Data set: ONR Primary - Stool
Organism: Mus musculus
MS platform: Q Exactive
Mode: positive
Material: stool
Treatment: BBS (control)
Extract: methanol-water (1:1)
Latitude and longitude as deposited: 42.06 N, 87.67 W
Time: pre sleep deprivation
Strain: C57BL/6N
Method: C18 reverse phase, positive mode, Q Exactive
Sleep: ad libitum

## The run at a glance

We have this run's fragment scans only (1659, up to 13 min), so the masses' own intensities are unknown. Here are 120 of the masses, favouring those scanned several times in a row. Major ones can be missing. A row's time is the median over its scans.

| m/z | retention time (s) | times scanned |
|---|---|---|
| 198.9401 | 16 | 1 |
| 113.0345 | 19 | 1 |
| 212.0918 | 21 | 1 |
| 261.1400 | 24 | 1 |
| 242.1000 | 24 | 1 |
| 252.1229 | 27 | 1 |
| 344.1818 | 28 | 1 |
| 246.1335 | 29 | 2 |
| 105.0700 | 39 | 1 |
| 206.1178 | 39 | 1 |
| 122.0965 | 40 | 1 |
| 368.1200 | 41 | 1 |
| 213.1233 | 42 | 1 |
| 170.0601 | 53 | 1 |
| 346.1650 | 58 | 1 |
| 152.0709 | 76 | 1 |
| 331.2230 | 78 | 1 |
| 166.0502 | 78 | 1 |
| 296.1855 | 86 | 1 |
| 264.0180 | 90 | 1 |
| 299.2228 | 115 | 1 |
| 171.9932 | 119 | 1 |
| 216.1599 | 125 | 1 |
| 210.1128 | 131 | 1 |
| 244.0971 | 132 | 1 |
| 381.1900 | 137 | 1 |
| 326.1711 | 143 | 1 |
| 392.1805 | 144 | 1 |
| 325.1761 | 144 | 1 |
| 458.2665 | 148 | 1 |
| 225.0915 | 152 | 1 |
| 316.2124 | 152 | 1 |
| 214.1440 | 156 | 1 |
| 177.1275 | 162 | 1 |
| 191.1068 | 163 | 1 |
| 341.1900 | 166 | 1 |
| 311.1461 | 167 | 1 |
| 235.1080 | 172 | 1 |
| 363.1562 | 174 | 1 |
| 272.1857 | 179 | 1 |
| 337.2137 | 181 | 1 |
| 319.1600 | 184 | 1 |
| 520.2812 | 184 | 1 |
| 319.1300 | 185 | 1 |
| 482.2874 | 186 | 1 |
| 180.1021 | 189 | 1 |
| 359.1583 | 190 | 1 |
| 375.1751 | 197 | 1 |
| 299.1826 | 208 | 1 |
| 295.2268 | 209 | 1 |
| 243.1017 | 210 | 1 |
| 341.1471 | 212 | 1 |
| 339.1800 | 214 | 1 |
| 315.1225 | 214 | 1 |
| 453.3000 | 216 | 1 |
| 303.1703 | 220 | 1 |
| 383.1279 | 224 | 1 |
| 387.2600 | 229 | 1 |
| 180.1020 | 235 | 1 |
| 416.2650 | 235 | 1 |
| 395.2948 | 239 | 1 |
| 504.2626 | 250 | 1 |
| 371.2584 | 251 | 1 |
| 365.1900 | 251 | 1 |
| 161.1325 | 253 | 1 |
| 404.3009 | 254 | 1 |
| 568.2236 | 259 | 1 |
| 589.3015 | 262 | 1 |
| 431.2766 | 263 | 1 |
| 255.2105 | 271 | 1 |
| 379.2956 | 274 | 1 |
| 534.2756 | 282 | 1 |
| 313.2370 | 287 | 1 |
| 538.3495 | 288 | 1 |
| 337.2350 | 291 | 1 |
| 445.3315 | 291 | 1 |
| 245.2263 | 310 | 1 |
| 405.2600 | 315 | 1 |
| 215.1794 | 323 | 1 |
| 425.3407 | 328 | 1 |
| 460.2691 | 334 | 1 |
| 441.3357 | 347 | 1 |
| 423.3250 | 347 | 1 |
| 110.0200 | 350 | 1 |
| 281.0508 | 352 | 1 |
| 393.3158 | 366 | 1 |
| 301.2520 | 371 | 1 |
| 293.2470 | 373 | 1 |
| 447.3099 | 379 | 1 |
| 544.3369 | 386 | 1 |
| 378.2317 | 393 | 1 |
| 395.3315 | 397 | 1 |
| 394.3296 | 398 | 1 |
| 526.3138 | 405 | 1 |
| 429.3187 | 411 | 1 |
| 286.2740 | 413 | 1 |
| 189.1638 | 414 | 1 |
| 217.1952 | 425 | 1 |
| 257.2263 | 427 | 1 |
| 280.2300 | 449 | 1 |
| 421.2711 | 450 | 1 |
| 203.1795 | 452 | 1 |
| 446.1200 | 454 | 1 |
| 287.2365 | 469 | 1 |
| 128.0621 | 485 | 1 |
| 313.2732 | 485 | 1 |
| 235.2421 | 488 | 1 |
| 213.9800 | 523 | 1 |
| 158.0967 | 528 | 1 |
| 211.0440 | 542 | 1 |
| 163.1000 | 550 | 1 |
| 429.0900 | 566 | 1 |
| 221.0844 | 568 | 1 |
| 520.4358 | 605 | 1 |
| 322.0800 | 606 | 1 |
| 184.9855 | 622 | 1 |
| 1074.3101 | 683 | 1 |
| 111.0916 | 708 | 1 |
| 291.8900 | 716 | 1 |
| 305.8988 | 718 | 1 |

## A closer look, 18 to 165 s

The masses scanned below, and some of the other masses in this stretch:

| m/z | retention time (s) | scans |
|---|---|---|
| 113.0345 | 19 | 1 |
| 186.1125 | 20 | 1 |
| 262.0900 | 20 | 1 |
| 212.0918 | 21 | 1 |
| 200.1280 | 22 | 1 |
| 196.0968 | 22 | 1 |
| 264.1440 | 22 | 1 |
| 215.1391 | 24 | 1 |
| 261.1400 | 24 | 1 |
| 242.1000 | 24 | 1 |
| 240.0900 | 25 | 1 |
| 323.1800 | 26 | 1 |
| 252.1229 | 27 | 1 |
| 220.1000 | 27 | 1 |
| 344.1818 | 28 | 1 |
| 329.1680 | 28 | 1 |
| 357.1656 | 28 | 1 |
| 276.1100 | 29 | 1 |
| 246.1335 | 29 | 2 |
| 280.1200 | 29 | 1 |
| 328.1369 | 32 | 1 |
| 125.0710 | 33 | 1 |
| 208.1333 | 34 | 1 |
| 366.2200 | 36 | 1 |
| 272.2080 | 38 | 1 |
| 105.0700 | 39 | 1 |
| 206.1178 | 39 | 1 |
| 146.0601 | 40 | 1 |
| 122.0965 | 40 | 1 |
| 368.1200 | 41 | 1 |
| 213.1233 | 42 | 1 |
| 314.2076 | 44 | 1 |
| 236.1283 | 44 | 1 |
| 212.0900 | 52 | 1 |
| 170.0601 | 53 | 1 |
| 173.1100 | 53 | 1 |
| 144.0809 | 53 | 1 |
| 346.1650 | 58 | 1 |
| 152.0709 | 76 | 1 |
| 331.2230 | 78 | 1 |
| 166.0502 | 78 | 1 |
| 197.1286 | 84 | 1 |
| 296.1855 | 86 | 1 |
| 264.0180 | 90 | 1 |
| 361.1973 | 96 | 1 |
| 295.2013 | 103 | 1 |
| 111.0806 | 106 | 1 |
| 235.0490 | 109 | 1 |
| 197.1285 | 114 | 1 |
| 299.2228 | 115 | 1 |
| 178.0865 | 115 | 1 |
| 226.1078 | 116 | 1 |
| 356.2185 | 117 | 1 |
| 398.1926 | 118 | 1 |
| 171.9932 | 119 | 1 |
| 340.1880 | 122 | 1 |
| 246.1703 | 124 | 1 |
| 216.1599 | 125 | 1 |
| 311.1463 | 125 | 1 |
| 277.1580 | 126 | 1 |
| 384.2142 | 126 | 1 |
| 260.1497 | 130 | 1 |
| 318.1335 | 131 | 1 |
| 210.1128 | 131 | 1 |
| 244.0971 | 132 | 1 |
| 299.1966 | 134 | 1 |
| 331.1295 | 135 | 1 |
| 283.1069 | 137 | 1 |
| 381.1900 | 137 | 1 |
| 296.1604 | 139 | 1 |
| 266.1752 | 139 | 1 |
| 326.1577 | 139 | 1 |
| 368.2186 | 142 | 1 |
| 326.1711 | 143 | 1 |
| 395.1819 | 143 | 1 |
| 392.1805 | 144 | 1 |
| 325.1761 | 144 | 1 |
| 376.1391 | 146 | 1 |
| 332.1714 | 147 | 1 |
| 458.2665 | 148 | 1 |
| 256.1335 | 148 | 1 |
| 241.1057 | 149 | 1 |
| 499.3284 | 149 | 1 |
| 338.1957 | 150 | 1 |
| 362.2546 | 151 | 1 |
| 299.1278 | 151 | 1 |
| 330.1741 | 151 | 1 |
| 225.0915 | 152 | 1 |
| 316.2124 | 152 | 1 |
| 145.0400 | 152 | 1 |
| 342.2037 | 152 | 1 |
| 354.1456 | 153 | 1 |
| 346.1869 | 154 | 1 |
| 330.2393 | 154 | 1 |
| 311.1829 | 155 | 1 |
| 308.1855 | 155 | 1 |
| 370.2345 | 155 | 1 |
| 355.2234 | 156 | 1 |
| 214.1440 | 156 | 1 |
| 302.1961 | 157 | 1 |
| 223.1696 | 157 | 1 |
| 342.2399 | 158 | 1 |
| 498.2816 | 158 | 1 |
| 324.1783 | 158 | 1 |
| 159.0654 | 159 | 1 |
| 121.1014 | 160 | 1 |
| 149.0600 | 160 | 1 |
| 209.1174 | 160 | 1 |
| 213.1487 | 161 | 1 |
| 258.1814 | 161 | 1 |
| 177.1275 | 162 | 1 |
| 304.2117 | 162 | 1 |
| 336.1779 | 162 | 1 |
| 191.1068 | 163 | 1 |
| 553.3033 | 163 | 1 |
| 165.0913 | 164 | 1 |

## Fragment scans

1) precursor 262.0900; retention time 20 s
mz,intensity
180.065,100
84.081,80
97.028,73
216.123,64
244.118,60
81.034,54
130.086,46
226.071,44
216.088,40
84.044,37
Tentative composition C8H17NNaO7+. This ion alone may not settle the call. Estimated probability 0.85.
Peaks:
- m/z 81.034 C5H5O+
- m/z 84.044 C4H6NO+
- m/z 84.081 C5H10N+
- m/z 97.028 C5H5O2+
- m/z 130.086 C6H12NO2+

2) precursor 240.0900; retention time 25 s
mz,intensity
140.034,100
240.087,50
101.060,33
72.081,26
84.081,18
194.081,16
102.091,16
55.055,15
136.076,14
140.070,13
Fragments with one fitting formula: 136.076 C8H10NO+, 102.091 C5H12NO+, 101.060 C5H9O2+, 84.081 C5H10N+, 72.081 C4H10N+, 55.055 C4H7+. Commonly read as 84.081 (lysine or pipecolate immonium), though other structures fit.

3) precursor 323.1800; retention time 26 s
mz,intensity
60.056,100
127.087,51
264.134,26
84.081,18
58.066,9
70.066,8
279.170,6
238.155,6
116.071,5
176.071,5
Fragments with one fitting formula: 127.087 C6H11N2O+, 116.071 C5H10NO2+, 84.081 C5H10N+, 70.066 C4H8N+, 58.066 C3H8N+. Commonly read as 84.081 (lysine or pipecolate immonium), though other structures fit.

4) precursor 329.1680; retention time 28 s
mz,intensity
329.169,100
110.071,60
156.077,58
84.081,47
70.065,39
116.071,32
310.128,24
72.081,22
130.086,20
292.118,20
Fragments with one fitting formula: 156.077 C6H10N3O2+, 130.086 C6H12NO2+, 116.071 C5H10NO2+, 110.071 C5H8N3+, 84.081 C5H10N+, 72.081 C4H10N+, 70.065 C4H8N+. Commonly read as 110.071 (histidine immonium), 84.081 (lysine or pipecolate immonium), 70.065 (proline immonium), though other structures fit.

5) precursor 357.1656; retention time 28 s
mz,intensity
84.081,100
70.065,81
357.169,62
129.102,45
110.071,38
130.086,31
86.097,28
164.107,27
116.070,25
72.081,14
Fragments with one fitting formula: 130.086 C6H12NO2+, 129.102 C6H13N2O+, 116.070 C5H10NO2+, 110.071 C5H8N3+, 86.097 C5H12N+, 84.081 C5H10N+, 72.081 C4H10N+, 70.065 C4H8N+. Commonly read as 110.071 (histidine immonium), 86.097 (leucine or isoleucine immonium), 84.081 (lysine or pipecolate immonium), though other structures fit.

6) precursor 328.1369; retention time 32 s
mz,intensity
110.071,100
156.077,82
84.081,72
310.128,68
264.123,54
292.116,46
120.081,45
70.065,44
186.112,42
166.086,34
Losses from the precursor: H2O to 310.128, 2 H2O to 292.116. Fragments with one fitting formula: 156.077 C6H10N3O2+, 120.081 C8H10N+, 110.071 C5H8N3+, 84.081 C5H10N+, 70.065 C4H8N+. Commonly read as 120.081 (phenylalanine immonium), 110.071 (histidine immonium), 84.081 (lysine or pipecolate immonium), though other structures fit.

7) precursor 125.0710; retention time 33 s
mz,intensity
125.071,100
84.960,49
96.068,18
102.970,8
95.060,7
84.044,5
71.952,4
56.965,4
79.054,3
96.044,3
Tentative composition C6H9N2O+.

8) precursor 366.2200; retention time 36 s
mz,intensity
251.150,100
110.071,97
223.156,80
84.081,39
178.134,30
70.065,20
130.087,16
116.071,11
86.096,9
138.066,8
Fragments with one fitting formula: 138.066 C6H8N3O+, 130.087 C6H12NO2+, 116.071 C5H10NO2+, 110.071 C5H8N3+, 86.096 C5H12N+, 84.081 C5H10N+, 70.065 C4H8N+. Commonly read as 110.071 (histidine immonium), 84.081 (lysine or pipecolate immonium), 70.065 (proline immonium), though other structures fit.

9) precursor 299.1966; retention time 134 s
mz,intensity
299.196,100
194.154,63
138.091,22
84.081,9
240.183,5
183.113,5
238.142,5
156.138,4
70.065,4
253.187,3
Tentative composition C15H27N2O4+. Estimated probability 0.89.
Peaks:
- m/z 70.065 C4H8N+
- m/z 84.081 C5H10N+
- m/z 138.091 C8H12NO+
- m/z 156.138 C9H18NO+
- m/z 183.113 C9H15N2O2+
- m/z 194.154 C12H20NO+
- m/z 299.196 precursor

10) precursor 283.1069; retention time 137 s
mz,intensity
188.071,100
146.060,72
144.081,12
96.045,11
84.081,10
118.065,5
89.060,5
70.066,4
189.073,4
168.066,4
Ion formula C16H15N2O3+; adduct and structure open. Estimated probability 0.94.
Ranked candidates for C16H15N2O3 [M]+:
- O=C(O)C(Cc1c[nH]c2ccccc12)[n+]1cccc(O)c1 (in silico) (0.23)
- other (0.77)
Peaks:
- m/z 96.045 C5H6NO+
- m/z 118.065 C8H8N+
- m/z 144.081 C10H10N+
- m/z 146.060 C9H8NO+
- m/z 188.071 C11H10NO2+ (C5H5NO lost)

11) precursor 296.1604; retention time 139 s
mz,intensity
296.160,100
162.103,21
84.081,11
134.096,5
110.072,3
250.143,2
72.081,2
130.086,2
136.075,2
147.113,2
Tentative composition C14H22N3O4+. Estimated probability 0.60.
Peaks:
- m/z 72.081 C4H10N+
- m/z 84.081 C5H10N+
- m/z 110.072 C5H8N3+
- m/z 130.086 C6H12NO2+
- m/z 134.096 C9H12N+
- m/z 136.075 C8H10NO+
- m/z 147.113 C6H15N2O2+
- m/z 162.103 C9H12N3+
- m/z 296.160 precursor

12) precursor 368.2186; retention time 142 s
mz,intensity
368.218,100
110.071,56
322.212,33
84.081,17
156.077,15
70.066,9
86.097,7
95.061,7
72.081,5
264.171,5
Ion C18H30N3O5+, likely [M+H]+ of C18H29N3O5; structure open. Estimated probability 0.95. Likely class: Carboxylic acids and derivatives.
Ranked candidates for C18H29N3O5 [M+H]+:
- O=C(O)CCCCCCCCCCC(=O)NC(Cc1cnc[nH]1)C(=O)O (in silico) (0.21)
- other (0.79)
Peaks:
- m/z 70.066 C4H8N+
- m/z 72.081 C4H10N+
- m/z 84.081 C5H10N+
- m/z 86.097 C5H12N+
- m/z 95.061 C5H7N2+
- m/z 110.071 C5H8N3+
- m/z 156.077 C6H10N3O2+
- m/z 264.171 C14H22N3O2+
- m/z 322.212 C17H28N3O3+ (CH2O2 lost)
- m/z 368.218 precursor

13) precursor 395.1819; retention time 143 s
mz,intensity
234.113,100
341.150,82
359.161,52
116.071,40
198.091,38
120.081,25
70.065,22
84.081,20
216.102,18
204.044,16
Ion C19H27N2O7+, likely [M+H]+ of C19H26N2O7; structure open. Estimated probability 0.94. Likely class: Carboxylic acids and derivatives.
Peaks:
- m/z 70.065 C4H8N+
- m/z 84.081 C5H10N+
- m/z 116.071 C5H10NO2+
- m/z 120.081 C8H10N+
- m/z 198.091 C13H12NO+
- m/z 216.102 C13H14NO2+
- m/z 234.113 C13H16NO3+
- m/z 341.150 C19H21N2O4+ (3 H2O lost)
- m/z 359.161 C19H23N2O5+ (2 H2O lost)

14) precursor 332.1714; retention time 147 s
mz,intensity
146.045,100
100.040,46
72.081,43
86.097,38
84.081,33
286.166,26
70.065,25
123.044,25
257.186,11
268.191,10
Ion formula C15H26NO7+; adduct and structure open. Possibly formed in the source. Estimated probability 0.99.
Peaks:
- m/z 70.065 C4H8N+
- m/z 72.081 C4H10N+
- m/z 84.081 C5H10N+
- m/z 86.097 C5H12N+
- m/z 100.040 C4H6NO2+
- m/z 123.044 C7H7O2+
- m/z 146.045 C5H8NO4+
- m/z 286.166 C14H24NO5+ (CH2O2 lost)

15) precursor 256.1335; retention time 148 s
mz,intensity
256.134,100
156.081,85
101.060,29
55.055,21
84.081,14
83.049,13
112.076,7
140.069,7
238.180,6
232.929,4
Ion C16H18NO2+, likely [M]+ of C16H18NO2; structure open. Estimated probability 0.93. Likely class: Pyridines and derivatives.
Ranked candidates for C16H18NO2 [M]+:
- O=C(O)CCCC[n+]1ccc(-c2ccccc2)cc1 (in silico) (0.18)
- O=C(O)CCCC[n+]1cccc(-c2ccccc2)c1 (in silico) (0.03)
- other (0.79)
Peaks:
- m/z 55.055 C4H7+
- m/z 83.049 C5H7O+
- m/z 84.081 C5H10N+
- m/z 101.060 C5H9O2+
- m/z 112.076 C6H10NO+
- m/z 156.081 C11H10N+
- m/z 256.134 precursor

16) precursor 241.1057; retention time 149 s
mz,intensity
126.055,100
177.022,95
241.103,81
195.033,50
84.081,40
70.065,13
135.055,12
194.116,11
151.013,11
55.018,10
Fragments with one fitting formula: 84.081 C5H10N+, 70.065 C4H8N+, 55.018 C3H3O+. Commonly read as 84.081 (lysine or pipecolate immonium), though other structures fit.

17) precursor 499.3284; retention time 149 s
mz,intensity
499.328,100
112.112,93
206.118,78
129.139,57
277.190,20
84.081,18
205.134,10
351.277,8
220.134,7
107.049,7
Tentatively O=C(CCc1ccccc1O)NCCCNCCCCNCCCNC(=O)CCc1ccccc1O or a related isomer (C28H42N4O4, [M+H]+). Estimated probability 0.51. Likely class: Phenols.
Ranked candidates for C28H42N4O4 [M+H]+:
- O=C(CCc1ccccc1O)NCCCNCCCCNCCCNC(=O)CCc1ccccc1O (0.17)
- NCCCNCCCCN(CCCNC(=O)CCc1ccc(O)cc1)C(=O)CCc1ccc(O)cc1 (in silico) (0.07)
- O=C(CCc1ccc(O)cc1)NCCCNCCCCNCCCNC(=O)CCc1ccc(O)cc1 (0.04)
- other (0.72)
Peaks:
- m/z 84.081 C5H10N+
- m/z 107.049 C7H7O+
- m/z 112.112 C7H14N+
- m/z 129.139 C7H17N2+
- m/z 205.134 C12H17N2O+
- m/z 206.118 C12H16NO2+
- m/z 220.134 C13H18NO2+
- m/z 277.190 C16H25N2O2+
- m/z 351.277 C19H35N4O2+
- m/z 499.328 precursor

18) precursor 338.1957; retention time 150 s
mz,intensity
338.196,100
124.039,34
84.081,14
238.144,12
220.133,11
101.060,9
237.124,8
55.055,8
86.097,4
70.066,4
Tentative composition C18H28NO5+. This scan alone may not settle the call. Estimated probability 0.69.
Ranked candidates for C18H27NO5 [M+H]+:
- Neosarranicine, CC=C(C)C(=O)OC1CCN2CCC(COC(=O)C(=CC)CO)C12 (0.14)
- 3,6-tigloyloxy-7-hydroxytropane, CC=C(C)C(=O)OC1CC2C(O)C(OC(=O)C(C)=CC)C(C1)N2C (0.06)
- other (0.80)
Peaks:
- m/z 55.055 C4H7+
- m/z 70.066 C4H8N+
- m/z 84.081 C5H10N+
- m/z 86.097 C5H12N+
- m/z 101.060 C5H9O2+
- m/z 124.039 C6H6NO2+
- m/z 220.133 C13H18NO2+
- m/z 238.144 C13H20NO3+
- m/z 338.196 precursor

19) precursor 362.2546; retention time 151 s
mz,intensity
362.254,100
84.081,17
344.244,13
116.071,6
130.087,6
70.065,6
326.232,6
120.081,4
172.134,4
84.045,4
Tentative composition C18H36NO6+. The call may need more than this one scan. Estimated probability 0.61.
Ranked candidates for C18H35NO6 [M+H]+:
- O=C(O)CNC(=O)CCCCCCCC(O)C(O)CCCCCCO (in silico) (0.10)
- other (0.90)
Peaks:
- m/z 70.065 C4H8N+
- m/z 84.045 C4H6NO+
- m/z 84.081 C5H10N+
- m/z 116.071 C5H10NO2+
- m/z 120.081 C8H10N+
- m/z 130.087 C6H12NO2+
- m/z 326.232 C18H32NO4+ (2 H2O lost)
- m/z 344.244 C18H34NO5+ (H2O lost)
- m/z 362.254 precursor

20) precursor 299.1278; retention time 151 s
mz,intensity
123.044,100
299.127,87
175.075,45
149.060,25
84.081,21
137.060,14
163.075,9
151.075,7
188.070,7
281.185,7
Fragments with one fitting formula: 123.044 C7H7O2+, 84.081 C5H10N+. Commonly read as 84.081 (lysine or pipecolate immonium), though other structures fit.

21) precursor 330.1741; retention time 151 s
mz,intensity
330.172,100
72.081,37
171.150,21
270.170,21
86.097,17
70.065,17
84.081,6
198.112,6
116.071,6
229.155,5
Fragments with one fitting formula: 116.071 C5H10NO2+, 86.097 C5H12N+, 84.081 C5H10N+, 72.081 C4H10N+, 70.065 C4H8N+. Commonly read as 86.097 (leucine or isoleucine immonium), 84.081 (lysine or pipecolate immonium), 70.065 (proline immonium), though other structures fit.

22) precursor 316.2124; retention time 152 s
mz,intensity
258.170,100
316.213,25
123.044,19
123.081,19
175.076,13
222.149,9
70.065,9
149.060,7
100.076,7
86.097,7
Tentative composition C16H30NO5+. Estimated probability 0.66.
Peaks:
- m/z 70.065 C4H8N+
- m/z 86.097 C5H12N+
- m/z 100.076 C5H10NO+
- m/z 123.044 C7H7O2+
- m/z 123.081 C8H11O+
- m/z 149.060 C9H9O2+
- m/z 222.149 C13H20NO2+
- m/z 258.170 C13H24NO4+ (C3H6O lost)
- m/z 316.213 precursor

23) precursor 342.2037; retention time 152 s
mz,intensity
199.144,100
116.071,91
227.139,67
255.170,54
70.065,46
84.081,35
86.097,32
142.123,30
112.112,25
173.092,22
Ion C16H28N3O5+, likely [M+H]+ of C16H27N3O5; structure open. This scan alone may not settle the call. Estimated probability 0.83.
Peaks:
- m/z 70.065 C4H8N+
- m/z 84.081 C5H10N+
- m/z 86.097 C5H12N+
- m/z 112.112 C7H14N+
- m/z 116.071 C5H10NO2+
- m/z 142.123 C8H16NO+
- m/z 173.092 C7H13N2O3+
- m/z 199.144 C10H19N2O2+
- m/z 227.139 C11H19N2O3+
- m/z 255.170 C13H23N2O3+ (C3H5NO2 lost)

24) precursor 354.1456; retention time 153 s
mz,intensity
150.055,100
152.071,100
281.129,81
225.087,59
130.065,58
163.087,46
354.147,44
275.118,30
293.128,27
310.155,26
Ion C19H20N3O4+, likely [M+H]+ of C19H19N3O4; structure open. Estimated probability 0.86.
Ranked candidates for C19H19N3O4 [M+H]+:
- Cc1ncc(CO)c(C2NC(C(=O)O)Cc3c2[nH]c2ccccc32)c1O (0.46)
- Cc1ncc(CO)c(C=NC(Cc2c[nH]c3ccccc23)C(=O)O)c1O (0.09)
- O=C(O)C1=CC(=CC=NC(Cc2c[nH]c3ccccc23)C(=O)O)CCN1 (0.03)
- other (0.42)
Peaks:
- m/z 130.065 C9H8N+
- m/z 150.055 C8H8NO2+
- m/z 152.071 C8H10NO2+
- m/z 163.087 C9H11N2O+
- m/z 225.087 C10H13N2O4+
- m/z 275.118 C18H15N2O+ (CH5NO3 lost)
- m/z 281.129 C17H17N2O2+ (C2H3NO2 lost)
- m/z 293.128 C18H17N2O2+ (CH3NO2 lost)
- m/z 310.155 C18H20N3O2+ (CO2 lost)
- m/z 354.147 precursor

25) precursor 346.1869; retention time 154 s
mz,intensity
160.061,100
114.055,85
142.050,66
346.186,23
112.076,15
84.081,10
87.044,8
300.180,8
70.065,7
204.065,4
Fragments with one fitting formula: 142.050 C6H8NO3+, 114.055 C5H8NO2+, 112.076 C6H10NO+, 87.044 C4H7O2+, 84.081 C5H10N+, 70.065 C4H8N+.

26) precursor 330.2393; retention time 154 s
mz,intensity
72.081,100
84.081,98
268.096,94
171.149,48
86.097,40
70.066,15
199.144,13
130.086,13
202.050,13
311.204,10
Tentative composition C16H32N3O4+. This scan alone may not settle the call. Estimated probability 0.64.
Ranked candidates for C16H31N3O4 [M+H]+:
- Val-Val-Ile, CCC(C)C(NC(=O)C(NC(=O)C(N)C(C)C)C(C)C)C(=O)O (0.11)
- Val-Ile-Val, CCC(C)C(NC(=O)C(N)C(C)C)C(=O)NC(C(=O)O)C(C)C (0.07)
- other (0.82)
Peaks:
- m/z 70.066 C4H8N+
- m/z 72.081 C4H10N+
- m/z 84.081 C5H10N+
- m/z 86.097 C5H12N+
- m/z 130.086 C6H12NO2+
- m/z 171.149 C9H19N2O+
- m/z 199.144 C10H19N2O2+

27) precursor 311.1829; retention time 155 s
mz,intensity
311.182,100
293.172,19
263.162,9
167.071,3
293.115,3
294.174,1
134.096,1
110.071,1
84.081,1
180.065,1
Tentative composition C15H28NaO5+. This scan alone may not settle the call. Estimated probability 0.73.
Peaks:
- m/z 167.071 C9H11O3+
- m/z 263.162 C14H24NaO3+ (CH4O2 lost)
- m/z 293.172 C15H26NaO4+ (H2O lost)
- m/z 311.182 precursor

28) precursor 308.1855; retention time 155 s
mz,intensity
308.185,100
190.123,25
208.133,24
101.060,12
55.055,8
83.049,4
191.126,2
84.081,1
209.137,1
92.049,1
Tentative composition C17H26NO4+. Estimated probability 0.77.
Peaks:
- m/z 55.055 C4H7+
- m/z 83.049 C5H7O+
- m/z 84.081 C5H10N+
- m/z 92.049 C6H6N+
- m/z 101.060 C5H9O2+
- m/z 190.123 C12H16NO+
- m/z 208.133 C12H18NO2+
- m/z 308.185 precursor

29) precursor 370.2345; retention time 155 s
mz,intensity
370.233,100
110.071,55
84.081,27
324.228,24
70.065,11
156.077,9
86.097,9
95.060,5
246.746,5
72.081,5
Tentative composition C18H32N3O5+. Estimated probability 0.84.
Peaks:
- m/z 70.065 C4H8N+
- m/z 72.081 C4H10N+
- m/z 84.081 C5H10N+
- m/z 86.097 C5H12N+
- m/z 95.060 C5H7N2+
- m/z 110.071 C5H8N3+
- m/z 156.077 C6H10N3O2+
- m/z 324.228 C17H30N3O3+ (CH2O2 lost)
- m/z 370.233 precursor

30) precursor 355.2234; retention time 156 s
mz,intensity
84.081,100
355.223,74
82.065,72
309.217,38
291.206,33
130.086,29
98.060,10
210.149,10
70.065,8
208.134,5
Tentative composition C18H31N2O5+. This scan alone may not settle the call. Estimated probability 0.70.
Peaks:
- m/z 70.065 C4H8N+
- m/z 82.065 C5H8N+
- m/z 84.081 C5H10N+
- m/z 98.060 C5H8NO+
- m/z 130.086 C6H12NO2+
- m/z 208.134 C12H18NO2+
- m/z 210.149 C12H20NO2+
- m/z 291.206 C17H27N2O2+ (CH2O2 + H2O lost)
- m/z 309.217 C17H29N2O3+ (CH2O2 lost)
- m/z 355.223 precursor

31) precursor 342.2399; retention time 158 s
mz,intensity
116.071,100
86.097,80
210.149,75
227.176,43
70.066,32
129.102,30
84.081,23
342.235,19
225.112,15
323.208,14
Ion C17H32N3O4+, likely [M+H]+ of C17H31N3O4; structure open. Estimated probability 0.71.
Peaks:
- m/z 70.066 C4H8N+
- m/z 84.081 C5H10N+
- m/z 86.097 C5H12N+
- m/z 116.071 C5H10NO2+
- m/z 129.102 C6H13N2O+
- m/z 210.149 C12H20NO2+
- m/z 225.112 C12H17O4+
- m/z 227.176 C12H23N2O2+
- m/z 342.235 precursor

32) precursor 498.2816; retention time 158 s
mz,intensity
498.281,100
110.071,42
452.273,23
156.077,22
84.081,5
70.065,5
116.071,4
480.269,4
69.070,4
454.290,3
Tentative composition C24H40N3O8+. This scan alone may not settle the call. Estimated probability 0.70.
Peaks:
- m/z 69.070 C5H9+
- m/z 70.065 C4H8N+
- m/z 84.081 C5H10N+
- m/z 110.071 C5H8N3+
- m/z 116.071 C5H10NO2+
- m/z 156.077 C6H10N3O2+
- m/z 454.290 C23H40N3O6+ (CO2 lost)
- m/z 480.269 C24H38N3O7+ (H2O lost)
- m/z 498.281 precursor

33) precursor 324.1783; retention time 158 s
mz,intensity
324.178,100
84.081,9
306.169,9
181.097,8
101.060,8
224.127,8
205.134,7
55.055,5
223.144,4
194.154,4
Tentative composition C15H27NNaO5+. This scan alone may not settle the call. Estimated probability 0.78.
Peaks:
- m/z 55.055 C4H7+
- m/z 84.081 C5H10N+
- m/z 101.060 C5H9O2+
- m/z 194.154 C12H20NO+
- m/z 306.169 C15H25NNaO4+ (H2O lost)
- m/z 324.178 precursor

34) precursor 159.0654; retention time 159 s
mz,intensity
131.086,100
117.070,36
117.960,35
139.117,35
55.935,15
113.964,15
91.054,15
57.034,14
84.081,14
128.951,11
Fragments with one fitting formula: 91.054 C7H7+, 57.034 C3H5O+.

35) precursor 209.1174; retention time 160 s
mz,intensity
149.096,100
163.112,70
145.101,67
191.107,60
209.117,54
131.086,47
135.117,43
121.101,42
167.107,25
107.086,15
Tentatively 12-hydroxyjasmonic acid, O=C(O)CC1CCC(=O)C1CC=CCCO or a related isomer (C12H18O4, [M+H-H2O]+). Estimated probability 0.63.
Ranked candidates for C12H18O4 [M+H-H2O]+:
- 12-hydroxyjasmonic acid, O=C(O)CC1CCC(=O)C1CC=CCCO (0.22)
- 4'-hydroxyjasmonic acid, CC(O)C=CCC1C(=O)CCC1CC(=O)O (0.06)
- other (0.72)
Peaks:
- m/z 107.086 C8H11+
- m/z 121.101 C9H13+ (C3H4O3 lost)
- m/z 131.086 C10H11+ (C2H6O3 lost)
- m/z 135.117 C10H15+ (C2H2O3 lost)
- m/z 145.101 C11H13+ (CH2O2 + H2O lost)
- m/z 149.096 C10H13O+ (C2H4O2 lost)
- m/z 163.112 C11H15O+ (CH2O2 lost)
- m/z 167.107 C10H15O2+ (C2H2O lost)
- m/z 191.107 C12H15O2+ (H2O lost)
- m/z 209.117 precursor

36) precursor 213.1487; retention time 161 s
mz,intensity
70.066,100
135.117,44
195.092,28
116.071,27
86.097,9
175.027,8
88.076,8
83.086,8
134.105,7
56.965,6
Fragments with one fitting formula: 135.117 C10H15+, 83.086 C6H11+.

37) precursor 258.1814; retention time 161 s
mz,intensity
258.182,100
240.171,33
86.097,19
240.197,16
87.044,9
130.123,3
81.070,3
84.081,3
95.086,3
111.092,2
Losses from the precursor: H2O to 240.171. Fragments with one fitting formula: 130.123 C7H16NO+, 111.092 C6H11N2+, 95.086 C7H11+, 87.044 C4H7O2+, 86.097 C5H12N+, 84.081 C5H10N+, 81.070 C6H9+. Commonly read as 86.097 (leucine or isoleucine immonium), though other structures fit.

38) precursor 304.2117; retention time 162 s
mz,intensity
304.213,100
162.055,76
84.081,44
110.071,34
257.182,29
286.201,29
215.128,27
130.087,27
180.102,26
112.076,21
Ion formula C15H30NO5+; adduct and structure open. This scan alone may not settle the call.

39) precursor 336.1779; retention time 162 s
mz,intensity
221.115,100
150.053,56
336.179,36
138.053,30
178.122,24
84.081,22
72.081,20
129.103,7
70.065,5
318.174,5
Tentative composition C16H27NNaO5+. Estimated probability 0.66.
Peaks:
- m/z 70.065 C4H8N+
- m/z 72.081 C4H10N+
- m/z 84.081 C5H10N+
- m/z 138.053 C5H9NNaO2+
- m/z 150.053 C6H9NNaO2+
- m/z 178.122 C11H16NO+
- m/z 221.115 C11H18NaO3+
- m/z 336.179 precursor

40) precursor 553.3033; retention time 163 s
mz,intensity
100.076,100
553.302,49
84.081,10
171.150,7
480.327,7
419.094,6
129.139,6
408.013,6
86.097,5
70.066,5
Fragments with one fitting formula: 171.150 C9H19N2O+, 129.139 C7H17N2+, 100.076 C5H10NO+, 86.097 C5H12N+, 84.081 C5H10N+.

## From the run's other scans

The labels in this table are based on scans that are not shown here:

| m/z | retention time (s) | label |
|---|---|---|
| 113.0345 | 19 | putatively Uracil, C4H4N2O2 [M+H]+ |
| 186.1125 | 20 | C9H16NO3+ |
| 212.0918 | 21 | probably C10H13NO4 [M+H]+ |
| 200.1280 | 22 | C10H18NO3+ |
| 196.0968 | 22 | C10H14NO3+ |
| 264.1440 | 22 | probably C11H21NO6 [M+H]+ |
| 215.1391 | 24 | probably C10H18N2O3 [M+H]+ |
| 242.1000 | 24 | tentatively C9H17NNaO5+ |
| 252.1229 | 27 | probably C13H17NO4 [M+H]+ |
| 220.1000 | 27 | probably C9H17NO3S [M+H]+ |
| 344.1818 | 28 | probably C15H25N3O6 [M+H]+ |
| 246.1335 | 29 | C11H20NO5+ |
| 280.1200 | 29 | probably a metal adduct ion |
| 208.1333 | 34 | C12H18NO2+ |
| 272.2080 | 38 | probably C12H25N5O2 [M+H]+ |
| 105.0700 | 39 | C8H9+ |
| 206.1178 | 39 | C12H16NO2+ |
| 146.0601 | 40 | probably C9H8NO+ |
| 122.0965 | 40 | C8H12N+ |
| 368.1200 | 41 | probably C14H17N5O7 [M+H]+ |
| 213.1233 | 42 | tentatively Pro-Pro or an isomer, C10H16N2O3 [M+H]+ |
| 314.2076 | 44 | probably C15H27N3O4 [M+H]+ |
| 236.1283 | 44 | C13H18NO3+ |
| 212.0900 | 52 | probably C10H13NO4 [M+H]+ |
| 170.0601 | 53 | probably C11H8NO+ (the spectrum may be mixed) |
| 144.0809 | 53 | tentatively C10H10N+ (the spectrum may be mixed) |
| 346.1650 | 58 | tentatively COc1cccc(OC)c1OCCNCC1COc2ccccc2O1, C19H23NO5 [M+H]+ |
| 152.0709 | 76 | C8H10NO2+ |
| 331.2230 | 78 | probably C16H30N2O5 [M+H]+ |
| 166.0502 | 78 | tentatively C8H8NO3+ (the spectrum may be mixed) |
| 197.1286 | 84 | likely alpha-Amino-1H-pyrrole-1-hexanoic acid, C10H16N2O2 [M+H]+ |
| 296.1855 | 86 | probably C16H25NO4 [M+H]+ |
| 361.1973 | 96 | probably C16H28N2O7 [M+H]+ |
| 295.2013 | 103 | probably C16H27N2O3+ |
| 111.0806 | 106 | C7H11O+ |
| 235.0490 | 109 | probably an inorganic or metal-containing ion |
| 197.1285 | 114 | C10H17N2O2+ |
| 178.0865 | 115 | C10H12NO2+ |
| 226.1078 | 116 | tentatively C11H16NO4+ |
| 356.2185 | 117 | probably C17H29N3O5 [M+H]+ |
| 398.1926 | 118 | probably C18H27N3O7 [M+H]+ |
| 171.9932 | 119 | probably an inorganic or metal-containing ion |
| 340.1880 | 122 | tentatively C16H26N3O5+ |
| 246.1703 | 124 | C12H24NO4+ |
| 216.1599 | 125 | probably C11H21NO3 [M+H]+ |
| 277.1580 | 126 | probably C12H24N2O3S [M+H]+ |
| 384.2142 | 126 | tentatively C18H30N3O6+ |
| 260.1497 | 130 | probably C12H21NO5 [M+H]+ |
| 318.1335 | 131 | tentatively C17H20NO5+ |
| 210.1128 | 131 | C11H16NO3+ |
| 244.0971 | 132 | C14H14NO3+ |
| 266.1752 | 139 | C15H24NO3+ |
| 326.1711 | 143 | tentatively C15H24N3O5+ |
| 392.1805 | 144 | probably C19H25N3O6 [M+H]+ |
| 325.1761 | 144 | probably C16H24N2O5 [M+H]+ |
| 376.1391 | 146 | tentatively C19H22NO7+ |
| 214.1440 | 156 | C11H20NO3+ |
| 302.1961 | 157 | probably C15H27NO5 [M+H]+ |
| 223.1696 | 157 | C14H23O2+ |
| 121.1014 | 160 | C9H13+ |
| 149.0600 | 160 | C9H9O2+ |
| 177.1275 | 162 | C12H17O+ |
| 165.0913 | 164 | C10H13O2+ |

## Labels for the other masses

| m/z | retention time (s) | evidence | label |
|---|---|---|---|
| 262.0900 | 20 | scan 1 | tentatively C8H17NNaO7+ |
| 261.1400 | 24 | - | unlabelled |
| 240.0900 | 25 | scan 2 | unlabelled |
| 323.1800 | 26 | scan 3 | unlabelled |
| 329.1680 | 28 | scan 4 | unlabelled |
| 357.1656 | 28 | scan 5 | unlabelled |
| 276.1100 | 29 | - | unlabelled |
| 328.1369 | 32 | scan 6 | unlabelled |
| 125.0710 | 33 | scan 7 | tentatively C6H9N2O+ |
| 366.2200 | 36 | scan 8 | unlabelled |
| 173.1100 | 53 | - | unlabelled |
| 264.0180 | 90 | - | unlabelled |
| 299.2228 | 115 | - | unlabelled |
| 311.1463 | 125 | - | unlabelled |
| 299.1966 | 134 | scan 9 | tentatively C15H27N2O4+ |
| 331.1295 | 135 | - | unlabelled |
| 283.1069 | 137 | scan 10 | C16H15N2O3+ |
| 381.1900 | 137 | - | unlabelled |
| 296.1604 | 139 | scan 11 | tentatively C14H22N3O4+ |
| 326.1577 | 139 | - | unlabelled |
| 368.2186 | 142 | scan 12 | probably C18H29N3O5 [M+H]+ |
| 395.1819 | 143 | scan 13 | probably C19H26N2O7 [M+H]+ |
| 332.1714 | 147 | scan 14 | C15H26NO7+ |
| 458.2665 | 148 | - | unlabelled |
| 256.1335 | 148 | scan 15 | probably C16H18NO2 [M]+ |
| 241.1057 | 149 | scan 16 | unlabelled |
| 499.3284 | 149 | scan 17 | tentatively O=C(CCc1ccccc1O)NCCCNCCCCNCCCNC(=O)CCc1ccccc1O or an isomer, C28H42N4O4 [M+H]+ |
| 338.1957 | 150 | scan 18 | tentatively C18H28NO5+ |
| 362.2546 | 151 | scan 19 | tentatively C18H36NO6+ |
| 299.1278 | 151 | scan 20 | unlabelled |
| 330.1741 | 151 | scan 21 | unlabelled |
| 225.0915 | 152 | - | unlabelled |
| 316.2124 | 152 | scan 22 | tentatively C16H30NO5+ |
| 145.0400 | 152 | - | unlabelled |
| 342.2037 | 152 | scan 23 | probably C16H27N3O5 [M+H]+ |
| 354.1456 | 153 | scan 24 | probably C19H19N3O4 [M+H]+ |
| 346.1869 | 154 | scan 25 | unlabelled |
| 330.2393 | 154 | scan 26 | tentatively C16H32N3O4+ |
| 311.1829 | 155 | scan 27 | tentatively C15H28NaO5+ |
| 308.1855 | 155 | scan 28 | tentatively C17H26NO4+ |
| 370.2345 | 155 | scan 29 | tentatively C18H32N3O5+ |
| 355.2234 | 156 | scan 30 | tentatively C18H31N2O5+ |
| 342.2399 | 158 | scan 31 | probably C17H31N3O4 [M+H]+ |
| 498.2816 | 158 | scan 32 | tentatively C24H40N3O8+ |
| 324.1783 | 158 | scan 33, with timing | probably [M+Na]+ of the molecule that gives 302.1961 (C15H27NO5) |
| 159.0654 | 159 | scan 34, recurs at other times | unlabelled (perhaps background, or a peak's tail) |
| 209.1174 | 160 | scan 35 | tentatively 12-hydroxyjasmonic acid or an isomer, C12H18O4 [M+H-H2O]+ |
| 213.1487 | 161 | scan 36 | unlabelled |
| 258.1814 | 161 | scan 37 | unlabelled |
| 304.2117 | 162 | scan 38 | probably C15H30NO5+ |
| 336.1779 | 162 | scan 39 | tentatively C16H27NNaO5+ |
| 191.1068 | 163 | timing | probably [M+H-2H2O]+ of the molecule that gives 209.1174 (tentatively 12-hydroxyjasmonic acid or an isomer) |
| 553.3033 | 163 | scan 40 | unlabelled |

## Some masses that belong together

- At 157 s, 2 masses probably come from one molecule, C15H27NO5: 302.1961 [M+H]+ and 324.1783 [M+Na]+.
- At 160 s, 2 masses probably come from one molecule, tentatively 12-hydroxyjasmonic acid or an isomer (C12H18O4): 209.1174 [M+H-H2O]+ and 191.1068 [M+H-2H2O]+.